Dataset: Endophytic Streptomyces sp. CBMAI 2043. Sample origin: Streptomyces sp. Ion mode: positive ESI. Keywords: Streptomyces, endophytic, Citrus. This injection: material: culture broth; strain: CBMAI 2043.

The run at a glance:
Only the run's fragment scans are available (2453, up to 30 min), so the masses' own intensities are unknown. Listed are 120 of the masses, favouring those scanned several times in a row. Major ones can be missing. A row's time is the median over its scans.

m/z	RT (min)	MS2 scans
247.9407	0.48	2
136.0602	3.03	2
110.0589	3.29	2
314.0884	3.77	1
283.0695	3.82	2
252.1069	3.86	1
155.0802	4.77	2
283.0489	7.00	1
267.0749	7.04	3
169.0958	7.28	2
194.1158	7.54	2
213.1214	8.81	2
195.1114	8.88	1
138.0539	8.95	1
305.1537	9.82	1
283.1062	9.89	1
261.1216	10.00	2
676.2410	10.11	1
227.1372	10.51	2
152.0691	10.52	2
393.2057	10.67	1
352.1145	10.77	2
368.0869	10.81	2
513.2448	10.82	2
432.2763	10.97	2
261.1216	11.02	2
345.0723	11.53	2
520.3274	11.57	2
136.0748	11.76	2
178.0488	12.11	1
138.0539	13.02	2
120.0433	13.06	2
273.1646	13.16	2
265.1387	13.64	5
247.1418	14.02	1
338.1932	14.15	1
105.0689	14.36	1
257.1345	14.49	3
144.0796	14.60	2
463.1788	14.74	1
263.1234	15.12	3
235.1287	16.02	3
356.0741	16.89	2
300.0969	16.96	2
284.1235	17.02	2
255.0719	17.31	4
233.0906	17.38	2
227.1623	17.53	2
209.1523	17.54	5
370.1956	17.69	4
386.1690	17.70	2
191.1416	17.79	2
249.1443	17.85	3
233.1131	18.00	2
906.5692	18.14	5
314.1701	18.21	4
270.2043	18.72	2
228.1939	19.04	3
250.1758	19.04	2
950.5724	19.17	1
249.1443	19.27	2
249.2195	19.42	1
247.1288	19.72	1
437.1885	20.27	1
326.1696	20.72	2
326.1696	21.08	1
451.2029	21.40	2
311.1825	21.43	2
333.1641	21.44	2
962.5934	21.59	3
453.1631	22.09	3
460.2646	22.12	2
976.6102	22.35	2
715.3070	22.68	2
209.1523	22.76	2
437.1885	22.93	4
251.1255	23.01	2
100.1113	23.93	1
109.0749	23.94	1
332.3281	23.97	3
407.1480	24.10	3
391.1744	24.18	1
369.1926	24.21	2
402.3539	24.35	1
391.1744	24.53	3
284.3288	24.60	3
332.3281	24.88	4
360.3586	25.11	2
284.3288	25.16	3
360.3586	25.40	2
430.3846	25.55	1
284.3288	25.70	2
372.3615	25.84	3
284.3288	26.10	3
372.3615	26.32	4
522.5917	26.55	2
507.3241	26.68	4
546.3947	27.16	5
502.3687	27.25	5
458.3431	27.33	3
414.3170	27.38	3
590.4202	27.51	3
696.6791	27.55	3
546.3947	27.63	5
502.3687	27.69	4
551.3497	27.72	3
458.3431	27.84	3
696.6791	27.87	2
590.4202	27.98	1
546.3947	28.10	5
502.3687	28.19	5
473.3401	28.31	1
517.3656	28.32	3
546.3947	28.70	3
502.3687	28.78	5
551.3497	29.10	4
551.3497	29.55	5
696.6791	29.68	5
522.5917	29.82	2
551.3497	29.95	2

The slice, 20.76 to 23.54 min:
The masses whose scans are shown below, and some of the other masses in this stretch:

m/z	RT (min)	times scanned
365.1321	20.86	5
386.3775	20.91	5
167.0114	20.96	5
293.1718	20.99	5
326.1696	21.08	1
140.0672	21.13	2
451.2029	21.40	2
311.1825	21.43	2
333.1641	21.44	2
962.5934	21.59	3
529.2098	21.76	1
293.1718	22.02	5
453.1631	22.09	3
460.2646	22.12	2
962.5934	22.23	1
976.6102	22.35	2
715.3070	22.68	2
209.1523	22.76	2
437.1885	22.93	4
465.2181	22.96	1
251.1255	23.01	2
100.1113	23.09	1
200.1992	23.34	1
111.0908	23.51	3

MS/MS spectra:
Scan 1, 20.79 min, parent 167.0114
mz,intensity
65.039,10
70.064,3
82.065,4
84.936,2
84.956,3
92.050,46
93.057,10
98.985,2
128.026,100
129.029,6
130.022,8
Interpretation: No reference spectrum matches. Formula: undetermined. By mass alone: 92.050 C6H6N+.

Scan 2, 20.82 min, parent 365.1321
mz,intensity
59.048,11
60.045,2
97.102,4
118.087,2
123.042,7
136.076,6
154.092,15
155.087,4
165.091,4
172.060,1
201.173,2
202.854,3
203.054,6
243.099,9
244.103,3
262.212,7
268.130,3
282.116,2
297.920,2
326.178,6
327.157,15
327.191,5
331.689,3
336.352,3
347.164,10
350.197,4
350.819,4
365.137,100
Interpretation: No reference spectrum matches. Formula: undetermined. By mass alone: 136.076 C8H10NO+, 60.045 C2H6NO+.

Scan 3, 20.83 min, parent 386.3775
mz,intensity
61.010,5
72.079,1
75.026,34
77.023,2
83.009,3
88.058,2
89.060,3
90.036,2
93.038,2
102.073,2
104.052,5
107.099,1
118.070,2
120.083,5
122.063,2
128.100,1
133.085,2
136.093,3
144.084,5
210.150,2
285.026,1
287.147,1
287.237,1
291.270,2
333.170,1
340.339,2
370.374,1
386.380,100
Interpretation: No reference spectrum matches. Formula: undetermined. By mass alone: 89.060 C4H9O2+, 77.023 C2H5O3+.

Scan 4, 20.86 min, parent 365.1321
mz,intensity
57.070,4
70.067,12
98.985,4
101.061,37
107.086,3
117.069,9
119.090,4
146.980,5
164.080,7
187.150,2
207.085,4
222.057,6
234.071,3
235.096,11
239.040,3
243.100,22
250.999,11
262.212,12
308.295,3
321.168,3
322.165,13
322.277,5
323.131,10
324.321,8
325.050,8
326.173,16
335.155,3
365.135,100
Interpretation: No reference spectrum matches. Formula: undetermined. By mass alone: 117.069 C9H9+, 107.086 C8H11+, 57.070 C4H9+.

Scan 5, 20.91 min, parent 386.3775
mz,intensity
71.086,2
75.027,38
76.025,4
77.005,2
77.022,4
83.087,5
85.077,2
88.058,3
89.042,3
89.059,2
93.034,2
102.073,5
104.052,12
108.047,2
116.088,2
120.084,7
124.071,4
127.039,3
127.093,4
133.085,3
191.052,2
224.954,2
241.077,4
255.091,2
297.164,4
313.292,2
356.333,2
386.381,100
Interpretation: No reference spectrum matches. Formula: undetermined. By mass alone: 127.039 C6H7O3+, 71.086 C5H11+.

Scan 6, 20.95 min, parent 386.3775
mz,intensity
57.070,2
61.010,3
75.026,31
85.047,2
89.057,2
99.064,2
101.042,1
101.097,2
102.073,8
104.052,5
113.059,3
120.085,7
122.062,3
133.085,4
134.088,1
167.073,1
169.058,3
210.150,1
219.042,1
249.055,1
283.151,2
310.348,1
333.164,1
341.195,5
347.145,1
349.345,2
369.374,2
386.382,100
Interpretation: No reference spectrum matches. Formula: undetermined. By mass alone: 101.097 C6H13O+, 57.070 C4H9+.

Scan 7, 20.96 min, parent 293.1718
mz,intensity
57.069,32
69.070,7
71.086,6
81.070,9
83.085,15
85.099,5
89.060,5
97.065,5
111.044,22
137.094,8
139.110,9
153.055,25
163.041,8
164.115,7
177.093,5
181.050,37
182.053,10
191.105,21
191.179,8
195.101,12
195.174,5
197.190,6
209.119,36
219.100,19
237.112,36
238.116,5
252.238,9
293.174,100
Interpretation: C17H25O4+; most likely C17H24O4 as [M+H]+. No structure assigned. This scan alone may not settle the call. (p = 0.75).
Fragment ions:
- 57.069 = C4H9+
- 69.070 = C5H9+
- 71.086 = C5H11+
- 81.070 = C6H9+
- 83.085 = C6H11+
- 97.065 = C6H9O+
- 111.044 = C6H7O2+
- 153.055 = C8H9O3+
- 181.050 = C9H9O4+
- 191.179 = C14H23+
- 195.101 = C11H15O3+ (loss of C6H10O)
- 195.174 = C13H23O+ (loss of C4H2O3)
- 237.112 = C13H17O4+ (loss of C4H8)
- 293.174 = C17H25O4+ (precursor)

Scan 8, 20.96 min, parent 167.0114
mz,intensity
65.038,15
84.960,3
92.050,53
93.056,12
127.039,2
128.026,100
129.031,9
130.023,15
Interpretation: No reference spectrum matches. Formula: undetermined. By mass alone: 92.050 C6H6N+.

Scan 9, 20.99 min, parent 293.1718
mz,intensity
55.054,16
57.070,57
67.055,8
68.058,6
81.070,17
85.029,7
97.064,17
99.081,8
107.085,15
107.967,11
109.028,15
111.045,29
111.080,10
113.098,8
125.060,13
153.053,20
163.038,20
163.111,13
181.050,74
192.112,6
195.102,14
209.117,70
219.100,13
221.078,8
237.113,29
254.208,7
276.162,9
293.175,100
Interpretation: C17H25O4+; most likely C17H24O4 as [M+H]+. No structure assigned. This scan alone may not settle the call. (p = 0.76).
Fragment ions:
- 55.054 = C4H7+
- 57.070 = C4H9+
- 67.055 = C5H7+
- 81.070 = C6H9+
- 85.029 = C4H5O2+
- 97.064 = C6H9O+
- 99.081 = C6H11O+
- 107.085 = C8H11+
- 109.028 = C6H5O2+
- 111.045 = C6H7O2+
- 111.080 = C7H11O+
- 125.060 = C7H9O2+
- 163.111 = C11H15O+
- 181.050 = C9H9O4+
- 195.102 = C11H15O3+ (loss of C6H10O)
- 209.117 = C12H17O3+ (loss of C5H8O)
- 237.113 = C13H17O4+ (loss of C4H8)
- 293.175 = C17H25O4+ (precursor)

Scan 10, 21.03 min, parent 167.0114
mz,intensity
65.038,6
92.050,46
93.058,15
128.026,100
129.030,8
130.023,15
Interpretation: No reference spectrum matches. Formula: undetermined.

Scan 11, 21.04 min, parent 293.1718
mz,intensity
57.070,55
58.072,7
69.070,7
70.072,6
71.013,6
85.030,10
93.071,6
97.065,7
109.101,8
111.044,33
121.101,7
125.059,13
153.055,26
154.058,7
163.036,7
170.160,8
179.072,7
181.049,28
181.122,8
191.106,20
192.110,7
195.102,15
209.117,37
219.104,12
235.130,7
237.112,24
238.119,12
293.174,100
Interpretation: C17H25O4+; most likely C17H24O4 as [M+H]+. No structure assigned. This scan alone may not settle the call. (p = 0.76).
Fragment ions:
- 57.070 = C4H9+
- 69.070 = C5H9+
- 71.013 = C3H3O2+
- 97.065 = C6H9O+
- 109.101 = C8H13+
- 111.044 = C6H7O2+
- 121.101 = C9H13+
- 125.059 = C7H9O2+
- 153.055 = C8H9O3+
- 181.049 = C9H9O4+
- 181.122 = C11H17O2+
- 195.102 = C11H15O3+ (loss of C6H10O)
- 209.117 = C12H17O3+ (loss of C5H8O)
- 237.112 = C13H17O4+ (loss of C4H8)
- 293.174 = C17H25O4+ (precursor)

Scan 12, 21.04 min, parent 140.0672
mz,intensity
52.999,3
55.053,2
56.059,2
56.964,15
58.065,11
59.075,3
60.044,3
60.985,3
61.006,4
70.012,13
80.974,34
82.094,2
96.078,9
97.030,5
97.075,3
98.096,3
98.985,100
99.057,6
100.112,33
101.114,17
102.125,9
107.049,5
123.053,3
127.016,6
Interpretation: Ion formula probably C5H11NNaO2+. This spectrum alone may not be enough to confirm it. Much of the strong signal is not assigned to this ion.

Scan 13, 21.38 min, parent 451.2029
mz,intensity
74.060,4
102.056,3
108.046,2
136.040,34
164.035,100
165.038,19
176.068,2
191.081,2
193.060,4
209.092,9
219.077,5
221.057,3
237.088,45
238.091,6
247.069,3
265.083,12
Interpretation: C22H31N2O8+; most likely C22H30N2O8 as [M+H]+. No structure assigned. (p = 0.98). Class: Benzene and substituted derivatives.
Possible structures for C22H30N2O8 [M+H]+ (probability):
- 0.16 Urauchimycin A, CCC(C)CC1C(=O)OC(C)C(NC(=O)c2cccc(NC=O)c2O)C(=O)OC(C)C1O
- 0.11 Urauchimycin B, CC(C)CCC1C(=O)OC(C)C(NC(=O)c2cccc(NC=O)c2O)C(=O)OC(C)C1O
- 0.07 Kitamycin C, CCCCCC1C(=O)OC(C)C(NC(=O)c2cccc(NC=O)c2O)C(=O)OC(C)C1O
- 0.66 something else
Fragment ions:
- 74.060 = C3H8NO+
- 136.040 = C7H6NO2+
- 164.035 = C8H6NO3+
- 209.092 = C10H13N2O3+
- 219.077 = C11H11N2O3+
- 237.088 = C11H13N2O4+
- 265.083 = C12H13N2O5+

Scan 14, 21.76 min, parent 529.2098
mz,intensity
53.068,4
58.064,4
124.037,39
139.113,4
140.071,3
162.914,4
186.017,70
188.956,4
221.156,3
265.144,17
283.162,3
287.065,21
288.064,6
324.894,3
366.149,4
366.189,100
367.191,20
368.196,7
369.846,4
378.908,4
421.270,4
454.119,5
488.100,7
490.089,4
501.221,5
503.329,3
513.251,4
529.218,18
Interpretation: Tentatively Antimycin A4a, CCCCC1C(=O)OC(C)C(NC(=O)c2cccc(NC=O)c2O)C(=O)OC(C)C1OC(=O)C(C)C or a related isomer (C25H34N2O9, [M+Na]+). (p = 0.52). Class: Benzene and substituted derivatives.
Possible structures for C25H34N2O9 [M+Na]+ (probability):
- 0.18 Antimycin A4a, CCCCC1C(=O)OC(C)C(NC(=O)c2cccc(NC=O)c2O)C(=O)OC(C)C1OC(=O)C(C)C
- 0.18 Antimycin A4, CCCCC1C(=O)OC(C)C(NC(=O)c2cccc(NC=O)c2O)C(=O)OC(C)C1OC(=O)CCC
- 0.03 CCCCC1C(=O)OC(C)C(NC(=O)c2cccc(NC=O)c2O)C(=O)OCC1OC(=O)CC(C)C
- 0.61 something else
Fragment ions:
- 124.037 = C4H7NNaO2+
- 186.017 = C8H5NNaO3+
- 265.144 = C15H21O4+
- 366.189 = C17H29NNaO6+
- 501.221 = C24H34N2NaO8+ (loss of CO)
- 529.218 = C25H34N2NaO9+ (precursor)

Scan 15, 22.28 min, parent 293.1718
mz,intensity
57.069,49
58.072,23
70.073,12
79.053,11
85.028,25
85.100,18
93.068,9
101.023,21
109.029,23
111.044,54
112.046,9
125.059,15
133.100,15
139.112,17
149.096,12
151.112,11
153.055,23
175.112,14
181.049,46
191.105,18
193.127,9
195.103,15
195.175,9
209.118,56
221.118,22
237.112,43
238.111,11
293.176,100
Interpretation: Ion formula C17H25O4+; adduct and structure open. (p = 0.97).
Fragment ions:
- 57.069 = C4H9+
- 79.053 = C6H7+
- 85.028 = C4H5O2+
- 101.023 = C4H5O3+
- 109.029 = C6H5O2+
- 111.044 = C6H7O2+
- 125.059 = C7H9O2+
- 139.112 = C9H15O+
- 149.096 = C10H13O+
- 151.112 = C10H15O+
- 153.055 = C8H9O3+
- 175.112 = C12H15O+
- 181.049 = C9H9O4+
- 195.175 = C13H23O+ (loss of C4H2O3)
- 209.118 = C12H17O3+ (loss of C5H8O)
- 221.118 = C13H17O3+ (loss of C4H8O)
- 237.112 = C13H17O4+ (loss of C4H8)
- 293.176 = C17H25O4+ (precursor)

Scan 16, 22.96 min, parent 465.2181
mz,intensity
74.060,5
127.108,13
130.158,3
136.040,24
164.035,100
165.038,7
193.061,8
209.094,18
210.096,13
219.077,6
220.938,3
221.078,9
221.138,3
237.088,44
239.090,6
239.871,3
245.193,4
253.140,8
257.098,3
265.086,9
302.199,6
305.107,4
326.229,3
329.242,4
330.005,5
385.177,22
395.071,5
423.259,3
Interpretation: C23H33N2O8+; most likely C23H32N2O8 as [M+H]+. No structure assigned. (p = 0.80). Class: Benzene and substituted derivatives.
Possible structures for C23H32N2O8 [M+H]+ (probability):
- 0.19 Kitamycin A, CCCCCCC1C(=O)OC(C)C(NC(=O)c2cccc(NC=O)c2O)C(=O)OC(C)C1O
- 0.14 Kitamycin B, CC(C)CCCC1C(=O)OC(C)C(NC(=O)c2cccc(NC=O)c2O)C(=O)OC(C)C1O
- 0.06 CCC(C)CCC1C(=O)OC(C)C(NC(=O)c2cccc(NC=O)c2O)C(=O)OC(C)C1O
- 0.04 CCCCC1C(=O)OCC(NC(=O)c2cccc(NC=O)c2O)COCC1OC(=O)C(C)C
- 0.03 CCCCC1COCC(NC(=O)c2cccc(NC=O)c2O)C(=O)OCC1OC(=O)C(C)C
- 0.54 something else
Fragment ions:
- 74.060 = C3H8NO+
- 136.040 = C7H6NO2+
- 164.035 = C8H6NO3+
- 193.061 = C9H9N2O3+
- 219.077 = C11H11N2O3+
- 221.078 = C7H13N2O6+
- 237.088 = C11H13N2O4+
- 253.140 = C9H21N2O6+
- 385.177 = C21H25N2O5+

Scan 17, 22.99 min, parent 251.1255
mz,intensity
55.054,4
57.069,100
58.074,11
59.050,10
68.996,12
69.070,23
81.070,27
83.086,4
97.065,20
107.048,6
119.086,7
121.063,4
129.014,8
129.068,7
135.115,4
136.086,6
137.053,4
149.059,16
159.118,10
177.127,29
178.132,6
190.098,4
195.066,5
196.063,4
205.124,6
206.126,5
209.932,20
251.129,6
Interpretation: C14H19O4+; most likely C14H18O4 as [M+H]+. No structure assigned. (p = 0.94).
Possible structures for C14H18O4 [M+H]+ (probability):
- 0.09 3,6-ditert-butylfuro[3,2-b]furan-2,5-dione, CC(C)(C)C1=C2OC(=O)C(C(C)(C)C)=C2OC1=O
- 0.07 1,4-ditert-butylfuro[3,4-c]furan-3,6-dione, CC(C)(C)C1=C2C(=O)OC(C(C)(C)C)=C2C(=O)O1
- 0.06 C=CC1(C)COC(=O)C12OC(C(C)CC)=CC2=O
- 0.78 something else
Fragment ions:
- 55.054 = C4H7+
- 57.069 = C4H9+
- 59.050 = C3H7O+
- 68.996 = C3HO2+
- 69.070 = C5H9+
- 81.070 = C6H9+
- 97.065 = C6H9O+
- 119.086 = C9H11+
- 149.059 = C9H9O2+
- 177.127 = C12H17O+ (loss of C2H2O3)
- 195.066 = C10H11O4+ (loss of C4H8)
- 251.129 = C14H19O4+ (precursor)

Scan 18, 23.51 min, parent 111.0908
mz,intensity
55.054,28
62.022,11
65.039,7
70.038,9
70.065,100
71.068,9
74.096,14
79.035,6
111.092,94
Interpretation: Ion formula C6H11N2+; adduct and structure open. (p = 1.00).
Fragment ions:
- 55.054 = C4H7+ (loss of C2H4N2)
- 65.039 = C5H5+ (loss of CH6N2)
- 70.065 = C4H8N+ (loss of C2H3N)
- 111.092 = C6H11N2+ (precursor)

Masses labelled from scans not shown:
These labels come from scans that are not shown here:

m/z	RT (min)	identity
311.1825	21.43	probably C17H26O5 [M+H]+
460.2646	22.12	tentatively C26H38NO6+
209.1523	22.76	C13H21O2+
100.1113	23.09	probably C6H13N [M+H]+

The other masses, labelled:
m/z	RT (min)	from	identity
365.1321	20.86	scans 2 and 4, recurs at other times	unassigned (perhaps background, or a peak's tail)
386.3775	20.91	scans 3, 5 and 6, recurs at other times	unassigned (perhaps background, or a peak's tail)
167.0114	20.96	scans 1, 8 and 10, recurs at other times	unassigned (perhaps background, or a peak's tail)
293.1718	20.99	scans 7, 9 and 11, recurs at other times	probably C17H24O4 [M+H]+ (perhaps background, or a peak's tail)
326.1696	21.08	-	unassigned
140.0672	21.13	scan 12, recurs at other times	tentatively C5H11NNaO2+ (the spectrum may be mixed) (perhaps background, or a peak's tail)
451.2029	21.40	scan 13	probably C22H30N2O8 [M+H]+
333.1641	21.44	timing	probably [M+Na]+ of the molecule that gives 311.1825 (C17H26O5)
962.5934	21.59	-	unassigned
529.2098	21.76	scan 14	tentatively Antimycin A4a or an isomer, C25H34N2O9 [M+Na]+
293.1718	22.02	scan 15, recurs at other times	C17H25O4+ (perhaps background, or a peak's tail)
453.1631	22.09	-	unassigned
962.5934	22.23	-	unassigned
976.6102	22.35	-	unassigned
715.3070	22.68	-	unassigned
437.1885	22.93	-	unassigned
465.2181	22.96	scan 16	probably C23H32N2O8 [M+H]+
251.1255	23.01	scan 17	probably C14H18O4 [M+H]+
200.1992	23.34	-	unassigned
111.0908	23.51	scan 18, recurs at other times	C6H11N2+ (perhaps background, or a peak's tail)

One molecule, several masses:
- At 21.43 min, 2 masses probably come from one molecule, C17H26O5: 311.1825 [M+H]+ and 333.1641 [M+Na]+.